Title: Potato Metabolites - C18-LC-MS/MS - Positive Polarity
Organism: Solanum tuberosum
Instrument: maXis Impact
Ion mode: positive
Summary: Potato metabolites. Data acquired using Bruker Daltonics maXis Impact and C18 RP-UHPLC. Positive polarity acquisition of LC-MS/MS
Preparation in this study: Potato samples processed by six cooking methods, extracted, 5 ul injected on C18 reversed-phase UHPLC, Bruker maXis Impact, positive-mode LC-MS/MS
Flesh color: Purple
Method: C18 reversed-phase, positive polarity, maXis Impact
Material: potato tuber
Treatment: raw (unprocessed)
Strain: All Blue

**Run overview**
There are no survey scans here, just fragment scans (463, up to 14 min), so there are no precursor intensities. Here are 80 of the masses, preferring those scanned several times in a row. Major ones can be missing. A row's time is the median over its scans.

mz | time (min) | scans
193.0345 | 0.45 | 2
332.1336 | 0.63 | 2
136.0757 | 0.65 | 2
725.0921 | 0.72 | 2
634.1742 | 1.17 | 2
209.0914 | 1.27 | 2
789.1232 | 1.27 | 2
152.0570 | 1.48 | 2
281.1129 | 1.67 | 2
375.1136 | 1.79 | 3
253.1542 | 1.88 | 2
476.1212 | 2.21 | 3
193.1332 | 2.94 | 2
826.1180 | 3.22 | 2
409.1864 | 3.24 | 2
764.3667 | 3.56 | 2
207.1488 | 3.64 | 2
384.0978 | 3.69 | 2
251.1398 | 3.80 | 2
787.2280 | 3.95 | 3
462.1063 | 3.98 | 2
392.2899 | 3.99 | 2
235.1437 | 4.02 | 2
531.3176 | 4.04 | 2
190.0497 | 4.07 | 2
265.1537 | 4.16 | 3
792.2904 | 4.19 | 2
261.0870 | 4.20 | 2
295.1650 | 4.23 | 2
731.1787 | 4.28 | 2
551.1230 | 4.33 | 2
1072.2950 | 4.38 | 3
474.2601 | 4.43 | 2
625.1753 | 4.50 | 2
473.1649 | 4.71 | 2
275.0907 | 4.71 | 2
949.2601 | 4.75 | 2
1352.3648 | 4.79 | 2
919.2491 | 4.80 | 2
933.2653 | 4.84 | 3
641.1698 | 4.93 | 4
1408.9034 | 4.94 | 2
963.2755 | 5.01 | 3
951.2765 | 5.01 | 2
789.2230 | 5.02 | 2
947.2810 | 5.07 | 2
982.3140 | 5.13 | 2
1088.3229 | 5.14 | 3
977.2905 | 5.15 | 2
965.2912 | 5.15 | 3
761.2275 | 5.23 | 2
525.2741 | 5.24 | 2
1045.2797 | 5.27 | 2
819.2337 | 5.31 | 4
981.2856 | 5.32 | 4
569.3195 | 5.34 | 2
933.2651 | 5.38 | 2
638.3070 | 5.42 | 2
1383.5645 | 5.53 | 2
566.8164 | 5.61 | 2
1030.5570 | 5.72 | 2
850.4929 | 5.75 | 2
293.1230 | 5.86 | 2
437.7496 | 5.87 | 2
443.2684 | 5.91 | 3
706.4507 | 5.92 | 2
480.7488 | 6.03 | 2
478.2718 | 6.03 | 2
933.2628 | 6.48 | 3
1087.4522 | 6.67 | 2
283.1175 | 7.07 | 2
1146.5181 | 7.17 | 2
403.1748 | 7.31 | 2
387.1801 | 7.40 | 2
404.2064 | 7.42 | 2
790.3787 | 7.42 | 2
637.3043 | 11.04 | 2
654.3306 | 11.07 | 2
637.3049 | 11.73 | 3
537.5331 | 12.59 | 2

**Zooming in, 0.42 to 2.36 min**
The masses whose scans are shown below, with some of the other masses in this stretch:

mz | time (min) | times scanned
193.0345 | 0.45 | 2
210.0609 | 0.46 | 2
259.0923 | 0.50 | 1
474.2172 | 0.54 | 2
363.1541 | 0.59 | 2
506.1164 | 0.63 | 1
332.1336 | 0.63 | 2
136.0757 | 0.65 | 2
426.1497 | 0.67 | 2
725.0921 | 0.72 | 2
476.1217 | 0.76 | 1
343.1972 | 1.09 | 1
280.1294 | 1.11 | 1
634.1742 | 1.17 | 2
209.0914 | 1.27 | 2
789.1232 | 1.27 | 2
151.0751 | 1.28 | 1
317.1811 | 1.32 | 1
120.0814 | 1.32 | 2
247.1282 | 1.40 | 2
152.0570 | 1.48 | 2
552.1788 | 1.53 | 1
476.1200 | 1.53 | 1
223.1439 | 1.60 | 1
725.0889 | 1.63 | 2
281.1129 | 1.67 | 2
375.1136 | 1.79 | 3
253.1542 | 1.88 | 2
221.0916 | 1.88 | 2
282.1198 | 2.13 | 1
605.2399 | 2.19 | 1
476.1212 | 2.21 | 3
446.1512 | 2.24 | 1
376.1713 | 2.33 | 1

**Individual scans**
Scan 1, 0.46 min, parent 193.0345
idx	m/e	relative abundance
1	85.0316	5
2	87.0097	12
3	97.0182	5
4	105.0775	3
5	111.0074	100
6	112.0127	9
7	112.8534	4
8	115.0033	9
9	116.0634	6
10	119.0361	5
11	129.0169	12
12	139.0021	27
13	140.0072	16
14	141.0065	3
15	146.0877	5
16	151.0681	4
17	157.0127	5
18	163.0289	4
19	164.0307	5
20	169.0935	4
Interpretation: Likely Citric acid, O=C(O)CC(O)(CC(=O)O)C(=O)O (C6H8O7, [M+H]+). A better scan would help confirm this. (p = 0.81).
Structure candidates for C6H8O7 [M+H]+, most likely first: 0.81 Citric acid, O=C(O)CC(O)(CC(=O)O)C(=O)O; 0.19 other
Annotated peaks: 111.0074: C5H3O3+; 115.0033: C4H3O4+ loss of C2H6O3; 157.0127: C6H5O5+ loss of 2 H2O

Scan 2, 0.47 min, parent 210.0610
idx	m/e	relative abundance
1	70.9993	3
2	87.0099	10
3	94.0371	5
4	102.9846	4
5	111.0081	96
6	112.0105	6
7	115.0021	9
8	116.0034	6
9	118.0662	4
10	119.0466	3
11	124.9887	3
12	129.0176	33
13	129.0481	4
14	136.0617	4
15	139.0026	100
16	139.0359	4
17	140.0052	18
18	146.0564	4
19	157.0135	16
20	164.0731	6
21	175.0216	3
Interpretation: Elutes with scan 1, and the two masses fit one molecule, C6H8O7, as [M+H]+ there and [M+NH4]+ here. Likely Citric acid, O=C(O)CC(O)(CC(=O)O)C(=O)O (C6H8O7, [M+NH4]+). (p = 0.77).
Structure candidates for C6H8O7 [M+NH4]+, most likely first: 0.77 Citric acid, O=C(O)CC(O)(CC(=O)O)C(=O)O; 0.23 other
Annotated peaks: 111.0081: C5H3O3+; 115.0021: C4H3O4+; 129.0176: C5H5O4+; 157.0135: C6H5O5+ loss of 2 H2O + NH3

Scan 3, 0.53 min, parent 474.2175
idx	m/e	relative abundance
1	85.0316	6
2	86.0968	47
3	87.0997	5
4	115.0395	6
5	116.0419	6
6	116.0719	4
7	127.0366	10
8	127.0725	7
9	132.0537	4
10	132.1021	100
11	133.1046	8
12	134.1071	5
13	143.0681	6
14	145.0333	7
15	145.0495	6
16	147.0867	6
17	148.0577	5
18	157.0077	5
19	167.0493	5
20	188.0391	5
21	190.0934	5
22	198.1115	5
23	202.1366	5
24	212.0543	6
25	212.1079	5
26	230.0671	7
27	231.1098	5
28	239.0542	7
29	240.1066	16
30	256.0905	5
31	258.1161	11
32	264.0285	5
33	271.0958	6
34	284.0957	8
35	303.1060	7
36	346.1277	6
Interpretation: Small ions: 132.1021 C6H14NO2+, 115.0395 C5H7O3+, 86.0968 C5H12N+.

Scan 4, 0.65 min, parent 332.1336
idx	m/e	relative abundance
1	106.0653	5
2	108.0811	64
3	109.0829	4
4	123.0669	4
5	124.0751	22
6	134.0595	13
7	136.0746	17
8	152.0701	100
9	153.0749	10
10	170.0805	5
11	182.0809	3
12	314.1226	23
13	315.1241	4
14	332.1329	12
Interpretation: [M+H]+ of C14H21NO8; a weak lead is Pyridoxine + O-Hex, Cc1ncc(COC2OC(CO)C(O)C(O)C2O)c(CO)c1O or something close to it. (p = 0.67).
Structure candidates for C14H21NO8 [M+H]+, most likely first: 0.24 Pyridoxine + O-Hex, Cc1ncc(COC2OC(CO)C(O)C(O)C2O)c(CO)c1O; 0.06 Cc1ncc(COCC2OC(O)C(O)C(O)C2O)c(CO)c1O; 0.04 Cc1ncc(COC2(CO)OC(CO)C(O)C2O)c(CO)c1O; 0.66 other
Annotated peaks: 106.0653: C7H8N+; 108.0811: C7H10N+; 124.0751: C7H10NO+; 134.0595: C8H8NO+ loss of C6H14O7; 136.0746: C8H10NO+ loss of C6H12O7; 152.0701: C8H10NO2+ loss of C6H12O6; 170.0805: C8H12NO3+ loss of C6H10O5; 314.1226: C14H20NO7+ loss of H2O; 332.1329: C14H22NO8+ precursor

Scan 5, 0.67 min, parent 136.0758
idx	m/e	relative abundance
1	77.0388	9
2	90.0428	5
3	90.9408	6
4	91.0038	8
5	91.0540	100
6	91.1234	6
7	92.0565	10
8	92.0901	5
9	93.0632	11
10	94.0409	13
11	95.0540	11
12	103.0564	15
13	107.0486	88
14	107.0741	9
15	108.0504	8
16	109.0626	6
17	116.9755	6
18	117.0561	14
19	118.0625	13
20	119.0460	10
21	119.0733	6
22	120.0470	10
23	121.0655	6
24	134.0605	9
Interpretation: Ion formula C8H10NO+; adduct and structure open. A better scan would help confirm this. (p = 0.98).
Annotated peaks: 77.0388: C6H5+ loss of C2H5NO; 91.0540: C7H7+ loss of CH3NO; 94.0409: C6H6O+•; 107.0486: C7H7O+ loss of CH3N

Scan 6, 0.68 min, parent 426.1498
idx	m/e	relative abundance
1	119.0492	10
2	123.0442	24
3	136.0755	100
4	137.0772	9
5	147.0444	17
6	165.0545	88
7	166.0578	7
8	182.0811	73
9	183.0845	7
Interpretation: Tentative formulas, best first: C18H24N3O9+ 0.52. If right, neutral C18H23N3O9, [M+H]+. Assuming C18H24N3O9+: peaks explained: 182.0811 C9H12NO3+, 165.0545 C9H9O3+, 147.0444 C9H7O2+, 136.0755 C8H10NO+, 123.0442 C7H7O2+, 119.0492 C8H7O+.

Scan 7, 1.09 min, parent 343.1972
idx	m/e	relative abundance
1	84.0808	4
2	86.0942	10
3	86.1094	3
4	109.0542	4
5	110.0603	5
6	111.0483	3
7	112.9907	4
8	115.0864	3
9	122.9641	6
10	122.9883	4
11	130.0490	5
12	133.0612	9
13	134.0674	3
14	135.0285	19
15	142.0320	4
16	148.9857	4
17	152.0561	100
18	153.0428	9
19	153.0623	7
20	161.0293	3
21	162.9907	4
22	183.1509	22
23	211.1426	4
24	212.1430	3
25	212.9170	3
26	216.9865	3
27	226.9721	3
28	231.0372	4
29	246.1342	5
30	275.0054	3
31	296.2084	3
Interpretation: Small ions: 130.0490 C5H8NO3+, 110.0603 C6H8NO+.

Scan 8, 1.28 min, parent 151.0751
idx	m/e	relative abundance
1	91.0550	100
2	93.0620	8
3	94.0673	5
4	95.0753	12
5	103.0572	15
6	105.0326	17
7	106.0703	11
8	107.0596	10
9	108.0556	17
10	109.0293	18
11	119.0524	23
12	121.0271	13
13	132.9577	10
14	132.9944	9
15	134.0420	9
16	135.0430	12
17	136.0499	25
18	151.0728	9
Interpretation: Likely formula C9H10O2 ([M+H]+, ion C9H11O2+). (p = 0.91).
Structure candidates for C9H10O2 [M+H]+, most likely first: 0.33 2-Methoxy-4-vinylphenol, C=Cc1ccc(O)c(OC)c1; 0.67 other
Annotated peaks: 91.0550: C7H7+ loss of C2H4O2; 105.0326: C7H5O+ loss of C2H6O; 109.0293: C6H5O2+ loss of C3H6; 135.0430: C8H7O2+ loss of CH4

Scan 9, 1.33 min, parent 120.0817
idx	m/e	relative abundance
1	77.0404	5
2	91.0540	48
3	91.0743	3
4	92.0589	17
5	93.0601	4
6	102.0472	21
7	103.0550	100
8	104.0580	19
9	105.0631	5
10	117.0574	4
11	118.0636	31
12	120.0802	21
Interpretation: Neutral losses: NH3 to 103.0550. Small ions: 103.0550 C8H7+, 91.0540 C7H7+.

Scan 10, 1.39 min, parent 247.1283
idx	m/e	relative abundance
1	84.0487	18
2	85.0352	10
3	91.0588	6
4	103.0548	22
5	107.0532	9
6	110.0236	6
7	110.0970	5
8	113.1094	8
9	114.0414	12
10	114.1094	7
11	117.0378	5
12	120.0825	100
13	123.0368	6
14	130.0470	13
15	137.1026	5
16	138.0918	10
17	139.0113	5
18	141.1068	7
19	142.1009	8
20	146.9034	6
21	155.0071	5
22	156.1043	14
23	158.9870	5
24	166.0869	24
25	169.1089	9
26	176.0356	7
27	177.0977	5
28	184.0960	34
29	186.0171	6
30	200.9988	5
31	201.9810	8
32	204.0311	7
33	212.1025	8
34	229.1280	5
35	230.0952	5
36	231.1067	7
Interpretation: Tentative composition C10H19N2O5+. A better scan would help confirm this. Some main peaks are unassigned, so the spectrum may be mixed.

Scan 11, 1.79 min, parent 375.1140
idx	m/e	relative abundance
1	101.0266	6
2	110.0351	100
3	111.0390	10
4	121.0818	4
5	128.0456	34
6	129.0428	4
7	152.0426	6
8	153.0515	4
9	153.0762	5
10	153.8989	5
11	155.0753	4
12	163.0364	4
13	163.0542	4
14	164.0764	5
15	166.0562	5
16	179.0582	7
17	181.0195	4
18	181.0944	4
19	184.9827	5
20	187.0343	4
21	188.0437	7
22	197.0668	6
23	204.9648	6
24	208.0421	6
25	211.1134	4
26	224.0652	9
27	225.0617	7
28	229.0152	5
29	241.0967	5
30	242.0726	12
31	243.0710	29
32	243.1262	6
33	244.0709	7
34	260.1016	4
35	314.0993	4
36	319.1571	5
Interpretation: Likely formula C13H18N4O9 ([M+H]+, ion C13H19N4O9+). (p = 0.80). Likely class: Purine nucleosides.
Structure candidates for C13H18N4O9 [M+H]+, most likely first: 0.43 Nc1c(C(=O)NC(CC(=O)O)C(=O)O)ncn1C1OC(CO)C(O)C1O; 0.03 NC(CC(=O)O)C(=O)OCC1OC(n2ccc(NO)nc2=O)C(O)C1O; 0.54 other
Annotated peaks: 110.0351: C4H4N3O+; 128.0456: C4H6N3O2+; 197.0668: C7H9N4O3+ loss of C6H10O6; 224.0652: C9H10N3O4+ loss of C4H9NO5; 225.0617: C8H9N4O4+ loss of C5H10O5; 244.0709: C12H10N3O3+; 314.0993: C12H16N3O7+ loss of CH3NO2

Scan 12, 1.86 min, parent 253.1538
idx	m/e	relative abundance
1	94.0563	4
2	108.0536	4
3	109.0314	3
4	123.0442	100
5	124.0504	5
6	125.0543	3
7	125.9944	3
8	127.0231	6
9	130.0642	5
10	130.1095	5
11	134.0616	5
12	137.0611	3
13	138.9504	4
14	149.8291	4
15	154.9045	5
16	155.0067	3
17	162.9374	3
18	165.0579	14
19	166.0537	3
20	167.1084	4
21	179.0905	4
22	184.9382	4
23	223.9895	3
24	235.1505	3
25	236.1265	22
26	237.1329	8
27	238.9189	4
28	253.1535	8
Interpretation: Likely formula C13H20N2O3 ([M+H]+, ion C13H21N2O3+). A better scan would help confirm this. (p = 0.78).
Structure candidates for C13H20N2O3 [M+H]+, most likely first: 0.12 N-(4-aminobutyl)-3-(3,4-dihydroxyphenyl)propanimidic acid, NCCCCNC(=O)CCc1ccc(O)c(O)c1; 0.88 other
Annotated peaks: 123.0442: C7H7O2+ loss of C6H14N2O; 130.0642: C9H8N+; 236.1265: C13H18NO3+ loss of NH3; 253.1535: C13H21N2O3+ precursor

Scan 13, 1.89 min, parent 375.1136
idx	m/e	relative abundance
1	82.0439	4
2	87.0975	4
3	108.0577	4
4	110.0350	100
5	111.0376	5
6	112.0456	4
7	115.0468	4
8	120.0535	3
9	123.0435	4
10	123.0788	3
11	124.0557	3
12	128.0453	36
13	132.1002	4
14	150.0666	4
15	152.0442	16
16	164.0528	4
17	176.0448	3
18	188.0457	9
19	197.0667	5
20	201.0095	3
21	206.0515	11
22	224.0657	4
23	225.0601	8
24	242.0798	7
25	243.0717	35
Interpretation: Likely formula C13H18N4O9 ([M+H]+, ion C13H19N4O9+). (p = 0.74).
Structure candidates for C13H18N4O9 [M+H]+, most likely first: 0.43 Nc1c(C(=O)NC(CC(=O)O)C(=O)O)ncn1C1OC(CO)C(O)C1O; 0.04 Nc1nc(C2OC(CO)C(O)C2O)[nH]c1C(=O)NC(CC(=O)O)C(=O)O; 0.53 other
Annotated peaks: 110.0350: C4H4N3O+; 128.0453: C4H6N3O2+; 188.0457: C9H6N3O2+; 197.0667: C7H9N4O3+ loss of C6H10O6; 224.0657: C9H10N3O4+ loss of C4H9NO5; 225.0601: C7H13O8+ loss of C6H6N4O; 243.0717: C8H11N4O5+ loss of C5H8O4

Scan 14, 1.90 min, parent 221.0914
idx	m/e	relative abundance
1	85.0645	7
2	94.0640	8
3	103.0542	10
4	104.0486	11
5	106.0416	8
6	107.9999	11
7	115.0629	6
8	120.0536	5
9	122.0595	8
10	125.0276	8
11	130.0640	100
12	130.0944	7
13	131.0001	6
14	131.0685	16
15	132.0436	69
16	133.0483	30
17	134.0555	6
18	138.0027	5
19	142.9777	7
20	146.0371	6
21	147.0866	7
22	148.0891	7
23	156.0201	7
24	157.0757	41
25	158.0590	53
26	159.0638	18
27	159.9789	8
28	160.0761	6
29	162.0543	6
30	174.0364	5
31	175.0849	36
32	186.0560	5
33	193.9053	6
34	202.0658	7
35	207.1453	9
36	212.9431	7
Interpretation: Tentatively Oxindolylalanine, NC(CC1C(=O)Nc2ccccc21)C(=O)O (C11H12N2O3, [M+H]+). A better scan would help confirm this. (p = 0.51).
Structure candidates for C11H12N2O3 [M+H]+, most likely first: 0.51 Oxindolylalanine, NC(CC1C(=O)Nc2ccccc21)C(=O)O; 0.03 2-amino-3-(3-hydroxyindol-3-yl)propanoic acid, NC(CC1(O)C=Nc2ccccc21)C(=O)O; 0.46 other
Annotated peaks: 85.0645: C5H9O+ loss of C6H4N2O2; 103.0542: C8H7+ loss of C3H6N2O3; 104.0486: C7H6N+ loss of C4H7NO3; 122.0595: C7H8NO+ loss of C4H5NO2; 130.0640: C9H8N+ loss of C2H5NO3; 132.0436: C8H6NO+ loss of C3H7NO2; 157.0757: C10H9N2+ loss of CH2O2 + H2O; 158.0590: C10H8NO+ loss of CH5NO2; 160.0761: C10H10NO+ loss of CH3NO2; 162.0543: C9H8NO2+ loss of C2H5NO

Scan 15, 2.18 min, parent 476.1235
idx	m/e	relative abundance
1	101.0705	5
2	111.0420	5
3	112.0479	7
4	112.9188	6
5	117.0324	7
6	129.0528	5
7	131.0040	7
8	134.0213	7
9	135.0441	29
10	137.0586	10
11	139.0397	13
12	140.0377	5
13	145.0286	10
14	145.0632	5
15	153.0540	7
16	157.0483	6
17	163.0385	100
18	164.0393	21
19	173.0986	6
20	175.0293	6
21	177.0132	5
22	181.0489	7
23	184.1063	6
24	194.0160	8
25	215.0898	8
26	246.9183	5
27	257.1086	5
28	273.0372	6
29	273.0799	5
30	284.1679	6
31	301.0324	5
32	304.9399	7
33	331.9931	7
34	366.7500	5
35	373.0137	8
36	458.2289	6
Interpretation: Tentative composition C19H26NO11S+. A better scan would help confirm this. (p = 0.82).
Annotated peaks: 135.0441: C8H7O2+; 139.0397: C7H7O3+; 140.0377: C3H10NO3S+; 145.0286: C9H5O2+; 153.0540: C8H9O3+; 163.0385: C9H7O3+; 173.0986: C9H17OS+; 181.0489: C9H9O4+; 215.0898: C14H15S+

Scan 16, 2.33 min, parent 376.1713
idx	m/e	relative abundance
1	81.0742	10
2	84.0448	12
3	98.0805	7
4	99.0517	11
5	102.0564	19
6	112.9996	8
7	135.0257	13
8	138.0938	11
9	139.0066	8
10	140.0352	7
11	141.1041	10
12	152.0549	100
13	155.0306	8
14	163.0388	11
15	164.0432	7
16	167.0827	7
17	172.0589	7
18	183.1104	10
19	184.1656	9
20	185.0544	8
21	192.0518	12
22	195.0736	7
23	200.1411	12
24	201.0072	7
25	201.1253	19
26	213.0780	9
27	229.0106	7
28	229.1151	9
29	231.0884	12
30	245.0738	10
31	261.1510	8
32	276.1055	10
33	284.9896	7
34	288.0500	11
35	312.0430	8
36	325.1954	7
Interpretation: Neutral losses: C6H8O6 to 200.1411. Small ions: 84.0448 C4H6NO+.

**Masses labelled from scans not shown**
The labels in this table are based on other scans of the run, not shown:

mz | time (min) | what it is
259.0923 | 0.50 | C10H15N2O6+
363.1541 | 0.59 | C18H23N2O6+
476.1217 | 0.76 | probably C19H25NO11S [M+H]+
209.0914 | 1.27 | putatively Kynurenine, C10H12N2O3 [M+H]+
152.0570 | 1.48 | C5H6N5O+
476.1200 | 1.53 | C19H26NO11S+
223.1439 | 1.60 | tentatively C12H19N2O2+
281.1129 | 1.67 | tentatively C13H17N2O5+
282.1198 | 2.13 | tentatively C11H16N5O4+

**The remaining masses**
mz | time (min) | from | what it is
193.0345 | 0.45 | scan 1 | likely Citric acid, C6H8O7 [M+H]+
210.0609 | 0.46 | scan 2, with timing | probably [M+NH4]+ of the molecule that gives 193.0345 (likely Citric acid)
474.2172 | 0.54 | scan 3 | unknown
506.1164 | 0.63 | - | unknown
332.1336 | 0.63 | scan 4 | tentatively Pyridoxine + O-Hex or an isomer, C14H21NO8 [M+H]+
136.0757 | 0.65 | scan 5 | probably C8H10NO+
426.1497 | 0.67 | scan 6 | unknown
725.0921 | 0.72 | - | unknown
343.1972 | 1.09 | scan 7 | unknown
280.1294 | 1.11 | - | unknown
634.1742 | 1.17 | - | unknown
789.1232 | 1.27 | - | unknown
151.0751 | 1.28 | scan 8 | probably C9H10O2 [M+H]+
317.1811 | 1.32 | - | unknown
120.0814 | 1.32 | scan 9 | unknown
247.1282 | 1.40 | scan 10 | tentatively C10H19N2O5+ (the spectrum may be mixed)
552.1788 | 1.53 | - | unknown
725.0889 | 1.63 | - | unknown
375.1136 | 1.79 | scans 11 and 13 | probably C13H18N4O9 [M+H]+
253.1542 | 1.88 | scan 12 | probably C13H20N2O3 [M+H]+
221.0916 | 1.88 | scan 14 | tentatively Oxindolylalanine, C11H12N2O3 [M+H]+
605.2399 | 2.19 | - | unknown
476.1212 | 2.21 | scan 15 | tentatively C19H26NO11S+
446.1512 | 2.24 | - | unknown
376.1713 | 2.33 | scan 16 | unknown

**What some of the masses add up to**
- At 0.45 min, 2 masses probably come from one molecule, likely Citric acid (C6H8O7): 193.0345 [M+H]+ and 210.0609 [M+NH4]+.